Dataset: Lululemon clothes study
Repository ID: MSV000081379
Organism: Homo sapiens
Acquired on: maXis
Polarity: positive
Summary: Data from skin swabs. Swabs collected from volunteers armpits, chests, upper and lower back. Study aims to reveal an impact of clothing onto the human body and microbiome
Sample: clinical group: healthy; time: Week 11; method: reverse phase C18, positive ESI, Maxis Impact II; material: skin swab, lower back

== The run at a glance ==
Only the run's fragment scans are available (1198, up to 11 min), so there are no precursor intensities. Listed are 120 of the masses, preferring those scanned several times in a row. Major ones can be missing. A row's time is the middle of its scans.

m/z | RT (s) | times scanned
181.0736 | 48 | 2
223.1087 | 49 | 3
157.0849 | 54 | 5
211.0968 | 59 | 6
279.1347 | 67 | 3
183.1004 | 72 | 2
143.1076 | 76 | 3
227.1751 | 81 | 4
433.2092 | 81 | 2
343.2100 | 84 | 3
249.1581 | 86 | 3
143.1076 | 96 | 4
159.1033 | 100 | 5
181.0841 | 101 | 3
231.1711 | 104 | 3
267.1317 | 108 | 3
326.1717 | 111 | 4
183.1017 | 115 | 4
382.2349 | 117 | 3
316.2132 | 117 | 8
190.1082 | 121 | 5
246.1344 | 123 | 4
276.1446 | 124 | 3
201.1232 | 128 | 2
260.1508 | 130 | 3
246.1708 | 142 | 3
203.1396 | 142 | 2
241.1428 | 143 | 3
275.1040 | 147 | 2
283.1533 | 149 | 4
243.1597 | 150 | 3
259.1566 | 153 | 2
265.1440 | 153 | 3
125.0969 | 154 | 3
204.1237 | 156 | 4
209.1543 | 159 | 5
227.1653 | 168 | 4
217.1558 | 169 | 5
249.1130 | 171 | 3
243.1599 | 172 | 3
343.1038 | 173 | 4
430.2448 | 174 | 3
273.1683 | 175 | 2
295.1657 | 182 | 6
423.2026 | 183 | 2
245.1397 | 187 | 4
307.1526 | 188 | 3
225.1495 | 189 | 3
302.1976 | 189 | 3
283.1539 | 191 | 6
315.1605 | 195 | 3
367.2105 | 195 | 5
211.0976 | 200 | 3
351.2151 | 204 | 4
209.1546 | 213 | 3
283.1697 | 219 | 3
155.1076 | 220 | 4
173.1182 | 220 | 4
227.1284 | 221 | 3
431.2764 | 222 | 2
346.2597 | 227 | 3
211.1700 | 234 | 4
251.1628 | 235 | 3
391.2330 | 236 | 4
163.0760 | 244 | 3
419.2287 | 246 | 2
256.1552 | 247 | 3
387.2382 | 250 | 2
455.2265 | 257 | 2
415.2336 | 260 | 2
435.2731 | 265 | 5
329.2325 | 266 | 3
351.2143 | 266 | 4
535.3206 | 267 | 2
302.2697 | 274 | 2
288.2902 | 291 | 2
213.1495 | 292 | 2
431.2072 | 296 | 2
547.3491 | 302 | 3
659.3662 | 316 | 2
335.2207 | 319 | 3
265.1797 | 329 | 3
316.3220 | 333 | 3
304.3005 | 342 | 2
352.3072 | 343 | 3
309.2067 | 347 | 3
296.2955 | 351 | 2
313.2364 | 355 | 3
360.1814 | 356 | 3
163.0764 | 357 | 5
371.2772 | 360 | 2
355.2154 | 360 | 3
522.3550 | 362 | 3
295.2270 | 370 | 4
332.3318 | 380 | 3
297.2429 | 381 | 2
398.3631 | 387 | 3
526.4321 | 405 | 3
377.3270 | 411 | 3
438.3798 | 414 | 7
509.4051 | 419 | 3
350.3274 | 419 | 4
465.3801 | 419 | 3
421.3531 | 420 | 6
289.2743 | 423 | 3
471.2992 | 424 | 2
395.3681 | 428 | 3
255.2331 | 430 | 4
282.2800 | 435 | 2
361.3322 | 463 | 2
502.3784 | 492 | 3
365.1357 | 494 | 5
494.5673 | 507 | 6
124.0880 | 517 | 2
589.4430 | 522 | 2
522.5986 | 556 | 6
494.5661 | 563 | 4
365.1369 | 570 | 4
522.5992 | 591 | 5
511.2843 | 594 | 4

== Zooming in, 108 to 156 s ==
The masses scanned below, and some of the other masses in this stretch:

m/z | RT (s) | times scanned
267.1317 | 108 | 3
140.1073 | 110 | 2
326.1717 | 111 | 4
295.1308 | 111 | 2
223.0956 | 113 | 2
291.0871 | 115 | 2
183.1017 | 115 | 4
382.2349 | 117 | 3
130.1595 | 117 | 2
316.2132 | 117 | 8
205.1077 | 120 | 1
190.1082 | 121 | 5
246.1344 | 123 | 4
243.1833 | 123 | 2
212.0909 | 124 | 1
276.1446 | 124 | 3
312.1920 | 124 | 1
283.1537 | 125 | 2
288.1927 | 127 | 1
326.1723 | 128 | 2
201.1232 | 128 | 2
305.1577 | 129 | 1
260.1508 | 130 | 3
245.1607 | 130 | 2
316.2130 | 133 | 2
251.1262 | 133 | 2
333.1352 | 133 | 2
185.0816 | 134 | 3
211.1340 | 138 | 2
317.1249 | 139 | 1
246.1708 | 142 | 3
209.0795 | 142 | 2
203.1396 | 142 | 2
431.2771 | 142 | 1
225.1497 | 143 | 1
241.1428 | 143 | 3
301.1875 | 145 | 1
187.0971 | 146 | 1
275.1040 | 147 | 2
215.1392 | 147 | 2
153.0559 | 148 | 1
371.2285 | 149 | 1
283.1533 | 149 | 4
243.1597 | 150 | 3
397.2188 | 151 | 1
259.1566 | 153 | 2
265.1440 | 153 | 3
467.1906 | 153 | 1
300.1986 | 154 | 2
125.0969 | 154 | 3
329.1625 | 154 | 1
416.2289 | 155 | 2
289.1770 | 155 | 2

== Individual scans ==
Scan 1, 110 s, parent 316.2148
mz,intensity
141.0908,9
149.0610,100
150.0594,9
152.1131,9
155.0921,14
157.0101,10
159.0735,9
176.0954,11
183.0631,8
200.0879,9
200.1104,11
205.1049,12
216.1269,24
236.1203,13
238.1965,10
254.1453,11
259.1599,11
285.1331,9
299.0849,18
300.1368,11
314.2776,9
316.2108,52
Best ion formula, uncertain: C16H30NO5+. This scan alone may not settle the call.

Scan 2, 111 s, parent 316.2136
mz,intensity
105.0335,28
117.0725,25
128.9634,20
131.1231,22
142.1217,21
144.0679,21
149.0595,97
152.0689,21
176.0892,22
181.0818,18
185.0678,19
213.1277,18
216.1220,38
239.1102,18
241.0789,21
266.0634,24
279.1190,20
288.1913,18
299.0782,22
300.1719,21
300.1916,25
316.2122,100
Best ion formula, uncertain: C16H30NO5+. This scan alone may not settle the call.

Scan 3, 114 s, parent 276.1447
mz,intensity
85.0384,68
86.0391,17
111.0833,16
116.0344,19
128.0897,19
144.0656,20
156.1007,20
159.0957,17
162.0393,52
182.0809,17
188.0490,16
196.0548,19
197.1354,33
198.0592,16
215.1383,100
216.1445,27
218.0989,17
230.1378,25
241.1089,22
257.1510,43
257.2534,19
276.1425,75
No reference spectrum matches. Ranked ion formulas (unconfirmed): C13H18N5O2+, score 0.33. Precursor loses H2O + NH3 to 241.1089, CH2O2 to 230.1378. Small ions: 85.0384 C3H5N2O+.

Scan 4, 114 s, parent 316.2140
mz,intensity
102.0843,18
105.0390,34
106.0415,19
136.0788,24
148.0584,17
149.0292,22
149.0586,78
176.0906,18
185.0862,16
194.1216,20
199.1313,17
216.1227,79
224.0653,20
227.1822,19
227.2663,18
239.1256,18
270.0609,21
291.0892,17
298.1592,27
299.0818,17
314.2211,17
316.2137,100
Best ion formula, uncertain: C16H30NO5+. This scan alone may not settle the call.

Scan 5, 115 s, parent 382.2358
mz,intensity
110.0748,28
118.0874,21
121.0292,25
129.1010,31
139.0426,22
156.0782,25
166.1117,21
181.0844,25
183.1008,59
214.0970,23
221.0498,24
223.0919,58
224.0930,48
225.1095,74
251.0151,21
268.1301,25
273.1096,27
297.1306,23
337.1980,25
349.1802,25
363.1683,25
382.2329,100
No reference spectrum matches. No confident formula. Small ions: 118.0874 C5H12NO2+.

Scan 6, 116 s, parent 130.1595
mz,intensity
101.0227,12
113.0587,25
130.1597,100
Best ion formula, uncertain: C8H20N+. This scan alone may not settle the call.

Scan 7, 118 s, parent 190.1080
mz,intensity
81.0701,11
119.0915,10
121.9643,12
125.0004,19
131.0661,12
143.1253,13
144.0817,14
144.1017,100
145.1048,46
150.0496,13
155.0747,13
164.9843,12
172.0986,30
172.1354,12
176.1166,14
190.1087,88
Best ion formula, uncertain: C8H16NO4+.

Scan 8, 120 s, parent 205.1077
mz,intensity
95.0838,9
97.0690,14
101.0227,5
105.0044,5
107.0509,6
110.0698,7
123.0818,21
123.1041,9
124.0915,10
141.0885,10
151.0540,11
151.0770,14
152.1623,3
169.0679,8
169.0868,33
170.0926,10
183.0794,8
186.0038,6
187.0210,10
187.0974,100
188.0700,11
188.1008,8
Likely formula C9H16O5 ([M+H]+, ion C9H17O5+). Confidence 0.92.
Peak formulas, by exact mass: 95.0838 C7H11+; 101.0227 C4H5O3+; 107.0509 C7H7O+; 123.0818 C8H11O+; 151.0770 C9H11O2+ (loss of 3 H2O); 169.0868 C9H13O3+ (loss of 2 H2O); 187.0974 C9H15O4+ (loss of H2O)

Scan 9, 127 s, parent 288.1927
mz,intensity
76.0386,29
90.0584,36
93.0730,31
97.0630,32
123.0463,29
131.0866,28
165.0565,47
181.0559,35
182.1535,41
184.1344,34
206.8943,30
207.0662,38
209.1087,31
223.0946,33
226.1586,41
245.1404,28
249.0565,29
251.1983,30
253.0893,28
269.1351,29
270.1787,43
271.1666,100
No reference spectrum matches. No confident formula. Precursor loses NH3 to 271.1666. Small ions: 76.0386 C2H6NO2+.

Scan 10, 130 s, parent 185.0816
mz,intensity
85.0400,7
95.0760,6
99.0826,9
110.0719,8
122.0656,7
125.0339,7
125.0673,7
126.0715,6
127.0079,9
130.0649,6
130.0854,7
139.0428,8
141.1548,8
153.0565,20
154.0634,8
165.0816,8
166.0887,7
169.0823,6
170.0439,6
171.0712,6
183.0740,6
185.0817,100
The ion is C9H13O4+. This scan alone may not settle the call.

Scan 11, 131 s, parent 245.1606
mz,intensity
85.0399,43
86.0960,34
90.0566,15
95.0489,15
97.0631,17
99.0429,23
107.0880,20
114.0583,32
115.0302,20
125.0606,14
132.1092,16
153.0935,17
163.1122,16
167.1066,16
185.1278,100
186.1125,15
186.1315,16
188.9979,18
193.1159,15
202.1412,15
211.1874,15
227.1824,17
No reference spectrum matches. No confident formula. Small ions: 90.0566 C3H8NO2+, 86.0960 C5H12N+, 85.0399 C3H5N2O+.

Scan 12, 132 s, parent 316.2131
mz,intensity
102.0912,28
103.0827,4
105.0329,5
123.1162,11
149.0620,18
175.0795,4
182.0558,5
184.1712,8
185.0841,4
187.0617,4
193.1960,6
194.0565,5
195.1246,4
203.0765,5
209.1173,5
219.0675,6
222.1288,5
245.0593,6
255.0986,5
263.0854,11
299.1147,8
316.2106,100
Best ion formula, uncertain: C16H30NO5+. This scan alone may not settle the call.

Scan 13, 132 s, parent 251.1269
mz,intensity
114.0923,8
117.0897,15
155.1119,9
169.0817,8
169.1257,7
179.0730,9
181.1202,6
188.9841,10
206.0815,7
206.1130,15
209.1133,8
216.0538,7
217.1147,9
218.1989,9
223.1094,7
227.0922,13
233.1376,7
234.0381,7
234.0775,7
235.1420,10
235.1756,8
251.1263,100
Best ion formula, uncertain: C12H20NaO4+. This scan alone may not settle the call.

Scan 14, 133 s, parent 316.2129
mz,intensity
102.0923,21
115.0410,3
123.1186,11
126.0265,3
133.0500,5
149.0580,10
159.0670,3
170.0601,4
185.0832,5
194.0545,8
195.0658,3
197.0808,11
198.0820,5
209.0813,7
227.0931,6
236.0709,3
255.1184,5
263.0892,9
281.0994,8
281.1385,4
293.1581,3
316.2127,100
The ion is C16H30NO5+. This scan alone may not settle the call.

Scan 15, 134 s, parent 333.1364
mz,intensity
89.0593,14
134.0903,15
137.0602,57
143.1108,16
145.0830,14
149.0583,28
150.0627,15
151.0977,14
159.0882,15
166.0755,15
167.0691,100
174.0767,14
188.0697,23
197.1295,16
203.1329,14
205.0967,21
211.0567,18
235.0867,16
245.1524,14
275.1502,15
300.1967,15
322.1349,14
Best ion formula, uncertain: C18H21O6+. This scan alone may not settle the call. Much of the strong signal is not assigned to this ion.

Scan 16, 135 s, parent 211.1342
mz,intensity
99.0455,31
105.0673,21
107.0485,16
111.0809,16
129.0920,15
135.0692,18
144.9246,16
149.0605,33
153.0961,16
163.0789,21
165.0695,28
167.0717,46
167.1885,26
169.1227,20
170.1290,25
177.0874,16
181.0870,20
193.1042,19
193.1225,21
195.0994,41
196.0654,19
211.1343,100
The ion is C12H19O3+. This scan alone may not settle the call.

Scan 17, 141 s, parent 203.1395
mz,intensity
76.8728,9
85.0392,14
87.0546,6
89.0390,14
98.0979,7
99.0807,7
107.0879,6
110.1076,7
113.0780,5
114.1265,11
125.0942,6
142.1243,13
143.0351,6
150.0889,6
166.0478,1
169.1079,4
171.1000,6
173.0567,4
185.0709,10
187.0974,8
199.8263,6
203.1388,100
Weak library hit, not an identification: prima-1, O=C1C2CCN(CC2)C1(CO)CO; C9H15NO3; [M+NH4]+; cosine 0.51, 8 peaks. Ranked ion formulas (unconfirmed): C9H19N2O3+, score 0.17. Precursor loses C6H6 to 125.0942. Small ions: 142.1243 C8H16NO+, 114.1265 C7H16N+, 98.0979 C6H12N+, 87.0546 C3H7N2O+, 85.0392 C3H5N2O+.

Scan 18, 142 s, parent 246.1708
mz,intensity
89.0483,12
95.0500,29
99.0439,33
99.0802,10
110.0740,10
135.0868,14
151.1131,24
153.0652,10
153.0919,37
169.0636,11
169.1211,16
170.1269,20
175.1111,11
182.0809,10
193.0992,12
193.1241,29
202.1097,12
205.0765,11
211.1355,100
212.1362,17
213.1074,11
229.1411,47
Best ion formula, uncertain: C12H24NO4+. Confidence 0.77.
Peak formulas, by exact mass: 95.0500 C6H7O+; 99.0439 C5H7O2+; 99.0802 C6H11O+; 151.1131 C10H15O+; 153.0919 C9H13O2+; 169.1211 C10H17O2+ (loss of C2H7NO2); 175.1111 C12H15O+; 193.1241 C12H17O2+ (loss of 2 H2O + NH3); 202.1097 C9H16NO4+ (loss of C3H8); 211.1355 C12H19O3+ (loss of H2O + NH3); 229.1411 C12H21O4+ (loss of NH3)

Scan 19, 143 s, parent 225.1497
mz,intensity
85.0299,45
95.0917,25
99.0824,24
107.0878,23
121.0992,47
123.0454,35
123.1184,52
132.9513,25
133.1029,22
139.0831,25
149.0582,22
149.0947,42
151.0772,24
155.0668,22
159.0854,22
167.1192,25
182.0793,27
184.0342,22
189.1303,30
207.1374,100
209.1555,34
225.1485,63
Best ion formula, uncertain: C13H21O3+.

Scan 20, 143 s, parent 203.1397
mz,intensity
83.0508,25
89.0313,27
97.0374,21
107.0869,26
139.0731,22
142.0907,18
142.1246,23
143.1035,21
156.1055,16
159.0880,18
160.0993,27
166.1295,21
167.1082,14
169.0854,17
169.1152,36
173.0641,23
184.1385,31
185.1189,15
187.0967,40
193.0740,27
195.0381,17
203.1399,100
Best ion formula, uncertain: C9H19N2O3+. The call may need more than this one scan. Much of the strong signal is not assigned to this ion.

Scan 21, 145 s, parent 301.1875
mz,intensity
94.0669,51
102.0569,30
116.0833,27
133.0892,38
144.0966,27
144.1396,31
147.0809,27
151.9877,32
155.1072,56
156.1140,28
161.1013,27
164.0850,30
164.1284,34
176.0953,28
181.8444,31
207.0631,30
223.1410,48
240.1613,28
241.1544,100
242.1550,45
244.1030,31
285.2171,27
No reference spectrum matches. No confident formula. Precursor loses C6H6 to 223.1410. Small ions: 102.0569 C4H8NO2+, 94.0669 C6H8N+.

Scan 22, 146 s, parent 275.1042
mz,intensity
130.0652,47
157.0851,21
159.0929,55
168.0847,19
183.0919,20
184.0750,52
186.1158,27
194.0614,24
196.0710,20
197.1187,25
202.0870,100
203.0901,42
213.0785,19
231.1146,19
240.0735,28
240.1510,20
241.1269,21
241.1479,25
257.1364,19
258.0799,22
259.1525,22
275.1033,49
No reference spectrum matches. Ranked ion formulas (unconfirmed): C14H15N2O4+, score 0.26. Precursor loses NH3 to 258.0799, CO2 to 231.1146.

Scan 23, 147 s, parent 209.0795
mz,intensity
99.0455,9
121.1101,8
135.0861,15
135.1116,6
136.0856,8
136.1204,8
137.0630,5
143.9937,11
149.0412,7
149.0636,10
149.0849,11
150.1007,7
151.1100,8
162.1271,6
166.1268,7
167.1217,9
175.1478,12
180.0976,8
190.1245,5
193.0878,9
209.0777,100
Best ion formula, uncertain: C9H14NaO4+. This scan alone may not settle the call.

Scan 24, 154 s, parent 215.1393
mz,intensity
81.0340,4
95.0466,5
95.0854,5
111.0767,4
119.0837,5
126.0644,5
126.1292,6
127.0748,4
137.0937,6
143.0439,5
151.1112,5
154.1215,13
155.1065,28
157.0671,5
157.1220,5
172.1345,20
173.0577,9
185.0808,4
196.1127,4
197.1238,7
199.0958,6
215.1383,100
[M+H]+ of C10H18N2O3; best candidate, uncertain: Dethiobiotin, CC1NC(=O)NC1CCCCCC(=O)O. This scan alone may not settle the call. Confidence 0.69.
Peak formulas, by exact mass: 81.0340 C5H5O+; 95.0854 C7H11+; 119.0837 C9H11+; 126.1292 C8H16N+ (loss of C2H3NO3); 127.0748 C7H11O2+ (loss of C3H8N2O); 137.0937 C4H13N2O3+ (loss of C6H6); 143.0439 C5H7N2O3+ (loss of C5H12); 154.1215 C9H16NO+ (loss of CH3NO2); 155.1065 C9H15O2+ (loss of CH4N2O); 157.1220 C9H17O2+ (loss of CH2N2O); 172.1345 C9H18NO2+ (loss of HNCO); 215.1383 C10H19N2O3+ precursor
Ranked candidates for C10H18N2O3 [M+H]+: Dethiobiotin, CC1NC(=O)NC1CCCCCC(=O)O: 69%; not listed: 31%

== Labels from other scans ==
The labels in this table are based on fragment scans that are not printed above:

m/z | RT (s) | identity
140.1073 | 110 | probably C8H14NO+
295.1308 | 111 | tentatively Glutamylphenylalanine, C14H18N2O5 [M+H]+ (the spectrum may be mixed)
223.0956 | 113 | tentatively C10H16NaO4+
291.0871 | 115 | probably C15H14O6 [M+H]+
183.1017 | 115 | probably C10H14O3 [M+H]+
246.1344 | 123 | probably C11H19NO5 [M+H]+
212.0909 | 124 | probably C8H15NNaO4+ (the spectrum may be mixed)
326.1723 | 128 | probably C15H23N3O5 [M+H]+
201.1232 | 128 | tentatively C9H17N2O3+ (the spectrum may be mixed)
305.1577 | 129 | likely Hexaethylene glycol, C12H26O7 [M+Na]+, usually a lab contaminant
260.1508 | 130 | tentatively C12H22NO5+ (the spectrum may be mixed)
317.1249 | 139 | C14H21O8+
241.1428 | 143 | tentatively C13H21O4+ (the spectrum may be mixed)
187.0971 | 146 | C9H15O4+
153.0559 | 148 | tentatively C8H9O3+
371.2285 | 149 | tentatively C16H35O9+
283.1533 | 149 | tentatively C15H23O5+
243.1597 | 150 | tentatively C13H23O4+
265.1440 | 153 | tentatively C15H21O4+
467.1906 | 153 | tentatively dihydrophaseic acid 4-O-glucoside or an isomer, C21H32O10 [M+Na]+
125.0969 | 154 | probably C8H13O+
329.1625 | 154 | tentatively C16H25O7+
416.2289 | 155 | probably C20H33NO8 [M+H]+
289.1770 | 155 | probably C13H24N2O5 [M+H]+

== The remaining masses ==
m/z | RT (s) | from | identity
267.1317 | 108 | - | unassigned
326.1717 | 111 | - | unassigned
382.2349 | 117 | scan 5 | unassigned
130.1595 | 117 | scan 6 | tentatively C8H20N+
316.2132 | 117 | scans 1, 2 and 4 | tentatively C16H30NO5+
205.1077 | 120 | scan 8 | probably C9H16O5 [M+H]+
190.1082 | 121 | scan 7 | tentatively C8H16NO4+
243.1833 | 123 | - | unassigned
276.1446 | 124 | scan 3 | unassigned
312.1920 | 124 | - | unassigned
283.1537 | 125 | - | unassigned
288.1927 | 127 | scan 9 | unassigned
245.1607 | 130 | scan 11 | unassigned
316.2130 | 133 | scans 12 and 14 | tentatively C16H30NO5+
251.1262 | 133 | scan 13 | tentatively C12H20NaO4+
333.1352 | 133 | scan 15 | tentatively C18H21O6+ (the spectrum may be mixed)
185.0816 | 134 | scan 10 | probably C9H13O4+
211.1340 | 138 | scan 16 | probably C12H19O3+
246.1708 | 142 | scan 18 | tentatively C12H24NO4+
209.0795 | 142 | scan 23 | tentatively C9H14NaO4+
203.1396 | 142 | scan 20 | tentatively C9H19N2O3+ (the spectrum may be mixed)
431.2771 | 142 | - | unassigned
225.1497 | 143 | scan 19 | tentatively C13H21O3+
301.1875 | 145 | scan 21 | unassigned
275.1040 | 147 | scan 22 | unassigned
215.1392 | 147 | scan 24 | tentatively Dethiobiotin, C10H18N2O3 [M+H]+
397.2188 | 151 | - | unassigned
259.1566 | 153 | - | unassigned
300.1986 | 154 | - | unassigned